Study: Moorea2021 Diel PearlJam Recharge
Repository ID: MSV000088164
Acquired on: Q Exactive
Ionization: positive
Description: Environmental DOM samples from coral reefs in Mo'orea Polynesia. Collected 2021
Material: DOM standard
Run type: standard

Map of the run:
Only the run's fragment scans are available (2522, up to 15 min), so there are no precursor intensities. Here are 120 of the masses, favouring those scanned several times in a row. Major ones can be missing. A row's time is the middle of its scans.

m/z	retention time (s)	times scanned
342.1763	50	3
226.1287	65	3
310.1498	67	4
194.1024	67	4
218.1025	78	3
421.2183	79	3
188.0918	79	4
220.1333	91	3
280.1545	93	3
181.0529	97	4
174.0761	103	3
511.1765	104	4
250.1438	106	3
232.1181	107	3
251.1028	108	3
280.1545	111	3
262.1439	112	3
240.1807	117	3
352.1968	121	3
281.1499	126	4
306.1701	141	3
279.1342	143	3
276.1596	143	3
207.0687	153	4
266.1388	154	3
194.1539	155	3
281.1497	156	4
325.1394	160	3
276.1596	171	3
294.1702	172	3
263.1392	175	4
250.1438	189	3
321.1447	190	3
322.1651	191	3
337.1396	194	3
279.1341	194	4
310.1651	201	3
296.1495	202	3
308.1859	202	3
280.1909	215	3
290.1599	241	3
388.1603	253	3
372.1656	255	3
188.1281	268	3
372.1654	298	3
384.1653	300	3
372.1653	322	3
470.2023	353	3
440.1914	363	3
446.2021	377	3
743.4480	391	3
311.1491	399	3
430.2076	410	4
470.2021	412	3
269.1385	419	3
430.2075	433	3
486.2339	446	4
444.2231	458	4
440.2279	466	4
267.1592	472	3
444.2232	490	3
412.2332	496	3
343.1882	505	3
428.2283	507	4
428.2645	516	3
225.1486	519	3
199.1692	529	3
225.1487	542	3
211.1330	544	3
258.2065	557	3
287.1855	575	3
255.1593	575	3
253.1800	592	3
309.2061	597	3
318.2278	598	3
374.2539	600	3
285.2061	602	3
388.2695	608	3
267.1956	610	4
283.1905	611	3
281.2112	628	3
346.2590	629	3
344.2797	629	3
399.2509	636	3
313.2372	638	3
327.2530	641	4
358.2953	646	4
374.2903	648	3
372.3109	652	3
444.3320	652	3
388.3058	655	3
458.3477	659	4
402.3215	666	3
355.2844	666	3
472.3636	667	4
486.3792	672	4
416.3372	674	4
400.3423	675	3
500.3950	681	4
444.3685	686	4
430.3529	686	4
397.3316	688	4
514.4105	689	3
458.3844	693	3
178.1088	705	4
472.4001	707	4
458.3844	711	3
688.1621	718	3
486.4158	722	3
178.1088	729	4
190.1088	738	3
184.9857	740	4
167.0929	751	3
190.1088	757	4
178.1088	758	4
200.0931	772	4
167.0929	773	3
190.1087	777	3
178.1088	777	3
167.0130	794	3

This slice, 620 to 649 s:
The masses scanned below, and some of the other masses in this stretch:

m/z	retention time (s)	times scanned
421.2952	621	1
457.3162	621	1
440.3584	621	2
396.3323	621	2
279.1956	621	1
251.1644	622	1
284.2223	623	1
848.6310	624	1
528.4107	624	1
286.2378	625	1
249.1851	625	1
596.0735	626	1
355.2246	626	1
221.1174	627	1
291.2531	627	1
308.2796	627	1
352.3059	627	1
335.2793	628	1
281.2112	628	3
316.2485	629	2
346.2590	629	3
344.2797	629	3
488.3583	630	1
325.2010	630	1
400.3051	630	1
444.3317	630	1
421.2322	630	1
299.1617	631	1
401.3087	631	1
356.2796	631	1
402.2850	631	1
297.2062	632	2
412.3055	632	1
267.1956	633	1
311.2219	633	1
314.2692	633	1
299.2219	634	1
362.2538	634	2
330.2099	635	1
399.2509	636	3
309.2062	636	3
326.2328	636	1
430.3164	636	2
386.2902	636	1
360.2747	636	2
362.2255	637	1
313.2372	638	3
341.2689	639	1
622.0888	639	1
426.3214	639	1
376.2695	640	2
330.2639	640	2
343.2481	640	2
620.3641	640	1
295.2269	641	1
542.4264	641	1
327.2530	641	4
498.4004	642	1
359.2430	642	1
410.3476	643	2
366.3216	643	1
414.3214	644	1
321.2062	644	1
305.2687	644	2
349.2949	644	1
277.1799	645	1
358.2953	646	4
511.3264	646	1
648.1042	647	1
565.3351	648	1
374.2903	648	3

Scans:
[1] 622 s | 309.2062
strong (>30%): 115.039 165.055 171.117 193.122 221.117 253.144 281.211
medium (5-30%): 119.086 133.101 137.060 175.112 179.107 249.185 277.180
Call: Composition C18H29O4+; not identified further.
Annotated peaks: 115.039 C5H7O3+; 119.086 C9H11+; 133.101 C10H13+; 137.060 C8H9O2+; 165.055 C9H9O3+; 175.112 C12H15O+; 179.107 C11H15O2+; 193.122 C12H17O2+; 221.117 C13H17O3+ (loss of C5H12O); 249.185 C16H25O2+ (loss of C2H4O2); 253.144 C14H21O4+ (loss of C4H8); 277.180 C17H25O3+ (loss of CH4O); 281.211 C17H29O3+ (loss of CO)

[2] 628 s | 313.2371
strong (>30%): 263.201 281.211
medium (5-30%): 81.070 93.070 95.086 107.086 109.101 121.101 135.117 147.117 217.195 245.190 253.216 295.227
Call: Likely formula C18H32O4 ([M+H]+, ion C18H33O4+).
Annotated peaks: 81.070 C6H9+; 93.070 C7H9+; 95.086 C7H11+; 107.086 C8H11+; 109.101 C8H13+; 121.101 C9H13+; 135.117 C10H15+; 147.117 C11H15+; 217.195 C16H25+; 245.190 C17H25O+; 253.216 C16H29O2+ (loss of C2H4O2); 263.201 C17H27O2+; 281.211 C17H29O3+ (loss of CH4O); 295.227 C18H31O3+ (loss of H2O)

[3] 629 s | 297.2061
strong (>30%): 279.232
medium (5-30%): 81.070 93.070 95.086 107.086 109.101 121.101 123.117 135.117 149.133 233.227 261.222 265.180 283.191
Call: Composition C17H29O4+; not identified further.
Annotated peaks: 81.070 C6H9+; 93.070 C7H9+; 95.086 C7H11+; 107.086 C8H11+; 109.101 C8H13+; 121.101 C9H13+; 123.117 C9H15+; 135.117 C10H15+; 149.133 C11H17+; 265.180 C16H25O3+ (loss of CH4O); 283.191 C16H27O4+ (loss of CH2)

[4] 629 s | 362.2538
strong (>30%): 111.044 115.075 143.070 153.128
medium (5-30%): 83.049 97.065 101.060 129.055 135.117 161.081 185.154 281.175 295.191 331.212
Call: Composition C18H36NO6+; not identified further. Class: Fatty Acyls.
Annotated peaks: 83.049 C5H7O+; 97.065 C6H9O+; 101.060 C5H9O2+; 111.044 C6H7O2+; 115.075 C6H11O2+; 129.055 C6H9O3+; 135.117 C10H15+; 143.070 C7H11O3+; 153.128 C10H17O+; 161.081 C7H13O4+; 185.154 C11H21O2+; 281.175 C16H25O4+; 295.191 C17H27O4+; 331.212 C17H31O6+ (loss of CH5N)

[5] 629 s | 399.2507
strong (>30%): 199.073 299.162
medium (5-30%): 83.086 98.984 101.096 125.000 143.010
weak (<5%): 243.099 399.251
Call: Level 2: Tri(butoxyethyl)phosphate | C18H39O7P | [M+H]+ | CCCCOCCOP(=O)(OCCOCCCC)OCCOCCCC. Belongs to Organic acids and derivatives / Organic phosphoric acids and derivatives.
Annotated peaks: 83.086 C6H11+; 98.984 H4O4P+; 101.096 C6H13O+; 125.000 C2H6O4P+; 143.010 C2H8O5P+; 199.073 C6H16O5P+; 243.099 C8H20O6P+; 299.162 C12H28O6P+; 399.251 C18H40O7P+ precursor

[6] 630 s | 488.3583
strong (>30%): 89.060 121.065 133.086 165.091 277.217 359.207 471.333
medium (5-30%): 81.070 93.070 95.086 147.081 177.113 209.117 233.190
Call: [M+NH4]+ of C26H46O7, probably CC(C)(C)CC(C)(C)c1ccc(OCCOCCOCCOCCOCCOCCO)cc1. Class: Benzene and substituted derivatives.
Annotated peaks: 81.070 C6H9+; 93.070 C7H9+; 95.086 C7H11+; 121.065 C8H9O+; 147.081 C10H11O+; 165.091 C10H13O2+; 209.117 C12H17O3+; 233.190 C16H25O+; 359.207 C18H31O7+; 471.333 C26H47O7+ (loss of NH3)
Ranked candidates for C26H46O7 [M+NH4]+: CC(C)(C)CC(C)(C)c1ccc(OCCOCCOCCOCCOCCOCCO)cc1, p=76%; something else, p=24%

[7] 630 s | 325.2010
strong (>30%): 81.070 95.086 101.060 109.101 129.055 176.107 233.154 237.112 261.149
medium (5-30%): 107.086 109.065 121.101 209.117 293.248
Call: Likely formula C18H28O5 ([M+H]+, ion C18H29O5+). This scan alone may not settle the call.
Annotated peaks: 81.070 C6H9+; 95.086 C7H11+; 101.060 C5H9O2+; 107.086 C8H11+; 109.065 C7H9O+; 109.101 C8H13+; 121.101 C9H13+; 129.055 C6H9O3+; 209.117 C12H17O3+; 233.154 C15H21O2+ (loss of C3H8O3); 237.112 C13H17O4+ (loss of C5H12O); 261.149 C16H21O3+

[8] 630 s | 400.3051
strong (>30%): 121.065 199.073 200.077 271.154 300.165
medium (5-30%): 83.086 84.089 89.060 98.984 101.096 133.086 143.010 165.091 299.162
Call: Likely formula C22H38O5 ([M+NH4]+, ion C22H42NO5+). Much of the strong signal is not assigned to this ion.

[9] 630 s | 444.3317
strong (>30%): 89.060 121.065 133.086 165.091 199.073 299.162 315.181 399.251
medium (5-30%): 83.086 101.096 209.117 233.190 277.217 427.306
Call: [M+NH4]+ of C24H42O6; a weak lead is CC(C)(C)CC(C)(C)c1ccc(OCCOCCOCCOCCOCCO)cc1 or something close to it. Class: Benzene and substituted derivatives.
Annotated peaks: 83.086 C6H11+; 101.096 C6H13O+; 121.065 C8H9O+; 165.091 C10H13O2+; 209.117 C12H17O3+; 233.190 C16H25O+; 315.181 C16H27O6+; 427.306 C24H43O6+ (loss of NH3)
Ranked candidates for C24H42O6 [M+NH4]+: CC(C)(C)CC(C)(C)c1ccc(OCCOCCOCCOCCOCCO)cc1, p=35%; something else, p=65%

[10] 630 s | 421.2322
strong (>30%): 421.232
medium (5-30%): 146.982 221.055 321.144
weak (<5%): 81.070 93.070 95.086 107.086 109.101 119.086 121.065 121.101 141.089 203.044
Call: Likely formula C18H39O7P ([M+Na]+, ion C18H39NaO7P+).
Annotated peaks: 81.070 C6H9+; 93.070 C7H9+; 95.086 C7H11+; 107.086 C8H11+; 109.101 C8H13+; 119.086 C9H11+; 121.065 C8H9O+; 121.101 C9H13+; 141.089 C6H14NaO2+; 146.982 C2H5NaO4P+; 203.044 C6H13NaO4P+; 221.055 C6H15NaO5P+; 321.144 C12H27NaO6P+; 421.232 C18H39NaO7P+ precursor
Ranked candidates for C18H39O7P [M+Na]+: Tri(butoxyethyl)phosphate, CCCCOCCOP(=O)(OCCOCCCC)OCCOCCCC, p=16%; something else, p=84%

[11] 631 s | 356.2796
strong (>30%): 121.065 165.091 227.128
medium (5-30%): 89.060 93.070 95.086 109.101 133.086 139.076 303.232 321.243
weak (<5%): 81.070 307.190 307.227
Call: Likely formula C20H34O4 ([M+NH4]+, ion C20H38NO4+). Class: Benzene and substituted derivatives.
Annotated peaks: 81.070 C6H9+; 93.070 C7H9+; 95.086 C7H11+; 109.101 C8H13+; 121.065 C8H9O+; 139.076 C8H11O2+; 165.091 C10H13O2+; 227.128 C12H19O4+; 303.232 C20H31O2+ (loss of 2 H2O + NH3); 307.227 C19H31O3+; 321.243 C20H33O3+ (loss of H2O + NH3)
Ranked candidates for C20H34O4 [M+NH4]+: CC(C)(C)CC(C)(C)c1ccc(OCCOCCOCCO)cc1, p=49%; something else, p=51%

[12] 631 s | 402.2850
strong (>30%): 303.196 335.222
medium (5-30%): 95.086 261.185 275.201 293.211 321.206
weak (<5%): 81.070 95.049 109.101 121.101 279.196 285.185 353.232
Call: Likely formula C21H36O6 ([M+NH4]+, ion C21H40NO6+).
Annotated peaks: 81.070 C6H9+; 95.049 C6H7O+; 95.086 C7H11+; 121.101 C9H13+; 275.201 C18H27O2+; 285.185 C19H25O2+; 293.211 C18H29O3+; 303.196 C19H27O3+; 321.206 C19H29O4+; 335.222 C20H31O4+; 353.232 C20H33O5+

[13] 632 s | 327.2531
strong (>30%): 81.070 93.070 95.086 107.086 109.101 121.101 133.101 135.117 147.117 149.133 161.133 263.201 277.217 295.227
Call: Likely formula C19H34O4 ([M+H]+, ion C19H35O4+).
Annotated peaks: 81.070 C6H9+; 93.070 C7H9+; 95.086 C7H11+; 107.086 C8H11+; 109.101 C8H13+; 121.101 C9H13+; 133.101 C10H13+; 135.117 C10H15+; 147.117 C11H15+; 149.133 C11H17+; 161.133 C12H17+; 263.201 C17H27O2+; 277.217 C18H29O2+; 295.227 C18H31O3+ (loss of CH4O)

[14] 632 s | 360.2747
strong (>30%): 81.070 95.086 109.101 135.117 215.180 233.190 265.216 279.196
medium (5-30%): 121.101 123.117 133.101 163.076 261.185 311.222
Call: Composition C19H38NO5+; not identified further.
Annotated peaks: 81.070 C6H9+; 95.086 C7H11+; 109.101 C8H13+; 121.101 C9H13+; 123.117 C9H15+; 133.101 C10H13+; 135.117 C10H15+; 163.076 C10H11O2+; 215.180 C16H23+; 233.190 C16H25O+; 261.185 C17H25O2+; 265.216 C17H29O2+; 279.196 C17H27O3+; 311.222 C18H31O4+

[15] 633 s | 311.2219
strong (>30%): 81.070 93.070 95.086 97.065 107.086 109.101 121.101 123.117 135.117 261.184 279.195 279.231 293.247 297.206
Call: Composition C18H31O4+; not identified further.
Annotated peaks: 81.070 C6H9+; 93.070 C7H9+; 95.086 C7H11+; 97.065 C6H9O+; 107.086 C8H11+; 109.101 C8H13+; 121.101 C9H13+; 123.117 C9H15+; 135.117 C10H15+; 261.184 C17H25O2+; 279.195 C17H27O3+ (loss of CH4O); 297.206 C17H29O4+ (loss of CH2)

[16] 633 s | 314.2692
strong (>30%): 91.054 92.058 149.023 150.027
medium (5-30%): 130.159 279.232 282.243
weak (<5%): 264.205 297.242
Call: Composition C18H36NO3+; not identified further. This scan alone may not settle the call.

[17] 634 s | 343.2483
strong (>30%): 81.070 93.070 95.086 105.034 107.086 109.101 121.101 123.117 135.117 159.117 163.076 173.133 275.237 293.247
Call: Likely formula C19H34O5 ([M+H]+, ion C19H35O5+).
Annotated peaks: 81.070 C6H9+; 93.070 C7H9+; 95.086 C7H11+; 105.034 C7H5O+; 107.086 C8H11+; 109.101 C8H13+; 121.101 C9H13+; 123.117 C9H15+; 135.117 C10H15+; 159.117 C12H15+; 163.076 C10H11O2+; 173.133 C13H17+

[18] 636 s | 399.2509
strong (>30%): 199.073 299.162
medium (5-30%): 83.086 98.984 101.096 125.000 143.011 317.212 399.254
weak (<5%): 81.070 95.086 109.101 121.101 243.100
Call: Tentative: Tri(butoxyethyl)phosphate (C18H39O7P, [M+H]+), CCCCOCCOP(=O)(OCCOCCCC)OCCOCCCC, or a close isomer. Class: Organic acids and derivatives > Organic phosphoric acids and derivatives.
Annotated peaks: 83.086 C6H11+; 98.984 H4O4P+; 101.096 C6H13O+; 125.000 C2H6O4P+; 143.011 C2H8O5P+; 199.073 C6H16O5P+; 243.100 C8H20O6P+; 299.162 C12H28O6P+; 399.254 C18H40O7P+ precursor

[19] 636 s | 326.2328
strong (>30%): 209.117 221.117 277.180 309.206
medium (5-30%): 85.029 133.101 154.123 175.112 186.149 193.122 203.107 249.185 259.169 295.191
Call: Composition C18H32NO4+; not identified further.
Annotated peaks: 85.029 C4H5O2+; 133.101 C10H13+; 154.123 C9H16NO+; 175.112 C12H15O+; 186.149 C10H20NO2+; 193.122 C12H17O2+; 209.117 C12H17O3+; 249.185 C16H25O2+ (loss of C2H7NO2); 259.169 C17H23O2+; 277.180 C17H25O3+; 295.191 C17H27O4+ (loss of CH5N); 309.206 C18H29O4+ (loss of NH3)

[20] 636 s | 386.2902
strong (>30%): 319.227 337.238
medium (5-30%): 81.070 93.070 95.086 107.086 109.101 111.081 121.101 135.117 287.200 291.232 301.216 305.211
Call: Composition C21H40NO5+; not identified further.
Annotated peaks: 81.070 C6H9+; 93.070 C7H9+; 95.086 C7H11+; 107.086 C8H11+; 109.101 C8H13+; 111.081 C7H11O+; 121.101 C9H13+; 135.117 C10H15+; 287.200 C19H27O2+; 291.232 C19H31O2+; 301.216 C20H29O2+; 305.211 C19H29O3+; 319.227 C20H31O3+; 337.238 C20H33O4+

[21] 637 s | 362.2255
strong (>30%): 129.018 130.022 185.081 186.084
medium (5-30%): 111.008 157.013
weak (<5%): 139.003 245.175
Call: [M+H]+ of C18H32O7; best candidate, uncertain: Tributyl citrate, CCCCOC(=O)CC(O)(CC(=O)OCCCC)C(=O)OCCCC. The selected precursor is its M+1 isotope peak.

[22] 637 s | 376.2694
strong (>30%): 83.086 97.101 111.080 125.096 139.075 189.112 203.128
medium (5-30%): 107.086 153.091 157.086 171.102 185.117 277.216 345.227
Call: Composition C19H38NO6+; not identified further.
Annotated peaks: 83.086 C6H11+; 97.101 C7H13+; 107.086 C8H11+; 111.080 C7H11O+; 125.096 C8H13O+; 139.075 C8H11O2+; 153.091 C9H13O2+; 157.086 C8H13O3+; 171.102 C9H15O3+; 185.117 C10H17O3+; 189.112 C9H17O4+; 203.128 C10H19O4+; 277.216 C18H29O2+; 345.227 C18H33O6+ (loss of CH5N)

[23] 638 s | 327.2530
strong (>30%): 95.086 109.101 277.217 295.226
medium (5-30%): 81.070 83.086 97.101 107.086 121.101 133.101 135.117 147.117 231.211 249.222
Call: Likely formula C19H34O4 ([M+H]+, ion C19H35O4+).
Annotated peaks: 81.070 C6H9+; 83.086 C6H11+; 95.086 C7H11+; 97.101 C7H13+; 107.086 C8H11+; 109.101 C8H13+; 121.101 C9H13+; 133.101 C10H13+; 135.117 C10H15+; 147.117 C11H15+; 231.211 C17H27+; 249.222 C17H29O+ (loss of C2H6O3); 277.217 C18H29O2+; 295.226 C18H31O3+ (loss of CH4O)

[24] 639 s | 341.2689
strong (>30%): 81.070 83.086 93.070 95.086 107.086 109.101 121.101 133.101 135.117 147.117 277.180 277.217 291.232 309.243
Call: Likely formula C20H36O4 ([M+H]+, ion C20H37O4+). Class: Fatty Acyls.
Annotated peaks: 81.070 C6H9+; 83.086 C6H11+; 93.070 C7H9+; 95.086 C7H11+; 107.086 C8H11+; 109.101 C8H13+; 121.101 C9H13+; 133.101 C10H13+; 135.117 C10H15+; 147.117 C11H15+; 277.217 C18H29O2+; 291.232 C19H31O2+; 309.243 C19H33O3+ (loss of CH4O)

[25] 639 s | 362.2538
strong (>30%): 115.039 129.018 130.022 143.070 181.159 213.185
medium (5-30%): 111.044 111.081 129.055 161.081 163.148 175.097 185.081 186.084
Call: Likely formula C18H32O6 ([M+NH4]+, ion C18H36NO6+).
Annotated peaks: 111.044 C6H7O2+; 111.081 C7H11O+; 115.039 C5H7O3+; 129.018 C5H5O4+; 129.055 C6H9O3+; 143.070 C7H11O3+; 161.081 C7H13O4+; 163.148 C12H19+; 175.097 C8H15O4+; 181.159 C12H21O+; 185.081 C9H13O4+; 213.185 C13H25O2+

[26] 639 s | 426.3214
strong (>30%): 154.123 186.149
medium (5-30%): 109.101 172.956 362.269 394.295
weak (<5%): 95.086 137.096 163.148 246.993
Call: Likely formula C24H43NO5 ([M+H]+, ion C24H44NO5+).
Annotated peaks: 95.086 C7H11+; 109.101 C8H13+; 154.123 C9H16NO+; 186.149 C10H20NO2+; 362.269 C22H36NO3+; 394.295 C23H40NO4+ (loss of CH4O)

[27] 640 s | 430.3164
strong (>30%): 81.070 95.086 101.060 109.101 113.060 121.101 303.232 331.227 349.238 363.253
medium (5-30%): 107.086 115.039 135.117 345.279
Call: Likely formula C23H40O6 ([M+NH4]+, ion C23H44NO6+).
Annotated peaks: 81.070 C6H9+; 95.086 C7H11+; 101.060 C5H9O2+; 107.086 C8H11+; 109.101 C8H13+; 113.060 C6H9O2+; 115.039 C5H7O3+; 121.101 C9H13+; 135.117 C10H15+; 303.232 C20H31O2+; 331.227 C21H31O3+; 349.238 C21H33O4+; 363.253 C22H35O4+

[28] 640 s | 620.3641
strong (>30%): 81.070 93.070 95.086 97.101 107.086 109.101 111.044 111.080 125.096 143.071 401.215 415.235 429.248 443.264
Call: Likely formula C30H50O12 ([M+NH4]+, ion C30H54NO12+).
Annotated peaks: 81.070 C6H9+; 93.070 C7H9+; 95.086 C7H11+; 97.101 C7H13+; 107.086 C8H11+; 109.101 C8H13+; 111.044 C6H7O2+; 111.080 C7H11O+; 125.096 C8H13O+; 143.071 C7H11O3+; 429.248 C22H37O8+; 443.264 C23H39O8+

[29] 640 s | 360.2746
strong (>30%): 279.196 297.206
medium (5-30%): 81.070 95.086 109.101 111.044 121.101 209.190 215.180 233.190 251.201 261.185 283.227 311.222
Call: Appears at about the same time as scan 17, and together they fit one molecule, C19H34O5, as [M+H]+ there and [M+NH4]+ here. So this ion is probably C19H38NO5+.
Annotated peaks: 81.070 C6H9+; 95.086 C7H11+; 109.101 C8H13+; 111.044 C6H7O2+; 121.101 C9H13+; 209.190 C14H25O+; 215.180 C16H23+; 233.190 C16H25O+; 251.201 C16H27O2+; 261.185 C17H25O2+; 279.196 C17H27O3+; 283.227 C17H31O3+ (loss of C2H7NO2); 297.206 C17H29O4+; 311.222 C18H31O4+

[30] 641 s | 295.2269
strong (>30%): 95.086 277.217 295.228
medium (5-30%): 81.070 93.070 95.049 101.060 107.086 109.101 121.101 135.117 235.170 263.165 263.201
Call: This mass peaks at the same time as that of scan 2, and the two masses fit one molecule, C18H32O4, as [M+H]+ there and [M+H-H2O]+ here. The ion is then C18H31O3+.
Annotated peaks: 81.070 C6H9+; 93.070 C7H9+; 95.049 C6H7O+; 95.086 C7H11+; 101.060 C5H9O2+; 107.086 C8H11+; 109.101 C8H13+; 121.101 C9H13+; 135.117 C10H15+; 235.170 C15H23O2+ (loss of C3H8O); 263.201 C17H27O2+ (loss of CH4O); 277.217 C18H29O2+ (loss of H2O); 295.228 C18H31O3+ precursor

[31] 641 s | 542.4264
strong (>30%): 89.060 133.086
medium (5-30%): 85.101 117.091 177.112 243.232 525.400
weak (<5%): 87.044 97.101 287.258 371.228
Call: Level 3: related to the [M+NH4]+ ion of Polidocanol, CCCCCCCCCCCCOCCOCCOCCOCCOCCOCCOCCOCCOCCO, with -C3H6O (-58.0419 Da). Likely C27H56O9, observed as [M+NH4]+. The formula is firmer than the structure.
Annotated peaks: 85.101 C6H13+; 87.044 C4H7O2+; 89.060 C4H9O2+; 97.101 C7H13+; 117.091 C6H13O2+; 133.086 C6H13O3+; 177.112 C8H17O4+; 243.232 C15H31O2+; 371.228 C16H35O9+; 525.400 C27H57O9+ (loss of NH3)

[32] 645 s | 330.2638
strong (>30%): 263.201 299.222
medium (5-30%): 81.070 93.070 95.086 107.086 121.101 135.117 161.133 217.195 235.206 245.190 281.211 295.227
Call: This mass peaks at the same time as that of scan 2, and the two masses fit one molecule, C18H32O4, as [M+H]+ there and [M+NH4]+ here. So this ion is probably C18H36NO4+.
Annotated peaks: 81.070 C6H9+; 93.070 C7H9+; 95.086 C7H11+; 107.086 C8H11+; 121.101 C9H13+; 135.117 C10H15+; 161.133 C12H17+; 217.195 C16H25+; 235.206 C16H27O+; 245.190 C17H25O+; 263.201 C17H27O2+; 281.211 C17H29O3+; 295.227 C18H31O3+ (loss of H2O + NH3); 299.222 C17H31O4+ (loss of CH5N)

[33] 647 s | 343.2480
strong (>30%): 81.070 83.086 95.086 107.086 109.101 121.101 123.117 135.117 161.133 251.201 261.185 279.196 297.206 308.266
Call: Composition C19H35O5+; not identified further.
Annotated peaks: 81.070 C6H9+; 83.086 C6H11+; 95.086 C7H11+; 107.086 C8H11+; 109.101 C8H13+; 121.101 C9H13+; 123.117 C9H15+; 135.117 C10H15+; 161.133 C12H17+; 251.201 C16H27O2+ (loss of C3H8O3); 261.185 C17H25O2+; 279.196 C17H27O3+; 297.206 C17H29O4+ (loss of C2H6O)

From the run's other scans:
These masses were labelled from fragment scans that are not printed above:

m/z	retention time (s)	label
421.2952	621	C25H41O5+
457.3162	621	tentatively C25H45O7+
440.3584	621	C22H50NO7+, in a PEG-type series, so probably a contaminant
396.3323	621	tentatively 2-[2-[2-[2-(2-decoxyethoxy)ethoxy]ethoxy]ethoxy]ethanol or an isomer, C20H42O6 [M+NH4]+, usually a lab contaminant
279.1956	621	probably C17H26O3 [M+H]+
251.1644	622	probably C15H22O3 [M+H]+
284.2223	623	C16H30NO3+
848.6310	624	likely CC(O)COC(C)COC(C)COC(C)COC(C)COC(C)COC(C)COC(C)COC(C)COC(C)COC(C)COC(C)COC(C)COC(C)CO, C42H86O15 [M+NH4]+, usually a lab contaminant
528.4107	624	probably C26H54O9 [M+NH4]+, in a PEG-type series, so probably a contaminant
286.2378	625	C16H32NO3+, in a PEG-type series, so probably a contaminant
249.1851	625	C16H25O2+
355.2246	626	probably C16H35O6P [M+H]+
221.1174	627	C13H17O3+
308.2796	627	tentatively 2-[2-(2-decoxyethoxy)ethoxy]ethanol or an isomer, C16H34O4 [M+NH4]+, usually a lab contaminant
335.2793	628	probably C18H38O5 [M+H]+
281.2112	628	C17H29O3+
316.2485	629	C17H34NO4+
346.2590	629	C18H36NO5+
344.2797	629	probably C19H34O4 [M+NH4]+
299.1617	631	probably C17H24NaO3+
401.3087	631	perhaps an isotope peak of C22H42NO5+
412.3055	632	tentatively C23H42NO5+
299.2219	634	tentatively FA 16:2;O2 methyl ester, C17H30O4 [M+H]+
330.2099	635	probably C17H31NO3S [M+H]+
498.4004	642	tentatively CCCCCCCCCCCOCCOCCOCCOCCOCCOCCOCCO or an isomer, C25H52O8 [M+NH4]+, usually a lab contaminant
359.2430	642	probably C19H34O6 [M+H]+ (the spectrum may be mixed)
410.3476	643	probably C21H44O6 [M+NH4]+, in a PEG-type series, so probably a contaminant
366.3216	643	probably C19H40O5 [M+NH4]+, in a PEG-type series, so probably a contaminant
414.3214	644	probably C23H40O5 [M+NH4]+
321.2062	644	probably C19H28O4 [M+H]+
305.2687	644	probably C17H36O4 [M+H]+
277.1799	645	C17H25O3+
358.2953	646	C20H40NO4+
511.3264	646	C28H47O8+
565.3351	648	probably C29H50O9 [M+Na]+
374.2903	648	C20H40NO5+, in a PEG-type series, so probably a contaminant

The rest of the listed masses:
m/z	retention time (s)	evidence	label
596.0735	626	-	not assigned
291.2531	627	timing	probably [M+H]+ of the molecule that gives 308.2796 (tentatively 2-[2-(2-decoxyethoxy)ethoxy]ethanol or an isomer), usually a lab contaminant
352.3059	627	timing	probably [M+NH4]+ of the molecule that gives 335.2793 (C18H38O5)
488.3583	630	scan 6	likely CC(C)(C)CC(C)(C)c1ccc(OCCOCCOCCOCCOCCOCCO)cc1, C26H46O7 [M+NH4]+, usually a lab contaminant
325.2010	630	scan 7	probably C18H28O5 [M+H]+
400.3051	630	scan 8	probably C22H38O5 [M+NH4]+ (the spectrum may be mixed)
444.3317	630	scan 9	tentatively CC(C)(C)CC(C)(C)c1ccc(OCCOCCOCCOCCOCCO)cc1 or an isomer, C24H42O6 [M+NH4]+, usually a lab contaminant
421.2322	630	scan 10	probably C18H39O7P [M+Na]+
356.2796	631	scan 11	probably C20H34O4 [M+NH4]+
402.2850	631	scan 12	probably C21H36O6 [M+NH4]+
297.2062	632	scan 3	C17H29O4+
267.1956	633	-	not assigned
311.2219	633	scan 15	C18H31O4+
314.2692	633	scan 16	probably C18H36NO3+
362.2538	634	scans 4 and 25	probably C18H32O6 [M+NH4]+
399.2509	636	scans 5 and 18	putatively Tri(butoxyethyl)phosphate, C18H39O7P [M+H]+, usually a lab contaminant
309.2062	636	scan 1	C18H29O4+
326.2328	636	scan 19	C18H32NO4+
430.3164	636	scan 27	probably C23H40O6 [M+NH4]+
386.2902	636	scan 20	C21H40NO5+
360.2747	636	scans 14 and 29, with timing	probably [M+NH4]+ of the molecule that gives 343.2481 (C19H34O5)
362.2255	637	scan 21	perhaps an isotope peak of C18H33O7+
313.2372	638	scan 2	probably C18H32O4 [M+H]+
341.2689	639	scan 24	probably C20H36O4 [M+H]+
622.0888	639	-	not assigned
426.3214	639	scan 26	probably C24H43NO5 [M+H]+
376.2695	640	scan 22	C19H38NO6+
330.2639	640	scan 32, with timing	probably [M+NH4]+ of the molecule that gives 313.2372 (C18H32O4)
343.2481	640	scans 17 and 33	probably C19H34O5 [M+H]+
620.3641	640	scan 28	probably C30H50O12 [M+NH4]+
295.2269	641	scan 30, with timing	probably [M+H-H2O]+ of the molecule that gives 313.2372 (C18H32O4)
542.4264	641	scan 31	probably C27H56O9 [M+NH4]+, in a PEG-type series, so probably a contaminant
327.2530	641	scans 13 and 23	probably C19H34O4 [M+H]+
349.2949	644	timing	probably [M+H]+ of the molecule that gives 366.3216 (C19H40O5), in a PEG-type series, so probably a contaminant
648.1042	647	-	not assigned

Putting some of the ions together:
- At 627 s, 2 masses probably come from one molecule, tentatively 2-[2-(2-decoxyethoxy)ethoxy]ethanol or an isomer (C16H34O4), usually a lab contaminant: 308.2796 [M+NH4]+ and 291.2531 [M+H]+.
- At 628 s, 2 masses probably come from one molecule, C18H38O5: 335.2793 [M+H]+ and 352.3059 [M+NH4]+.
- At 638 s, 3 masses probably come from one molecule, C18H32O4: 313.2372 [M+H]+, 330.2639 [M+NH4]+ and 295.2269 [M+H-H2O]+.
- At 640 s, 2 masses probably come from one molecule, C19H34O5: 343.2481 [M+H]+ and 360.2747 [M+NH4]+.
- At 643 s, 2 masses probably come from one molecule, C19H40O5, in a PEG-type series, so probably a contaminant: 366.3216 [M+NH4]+ and 349.2949 [M+H]+.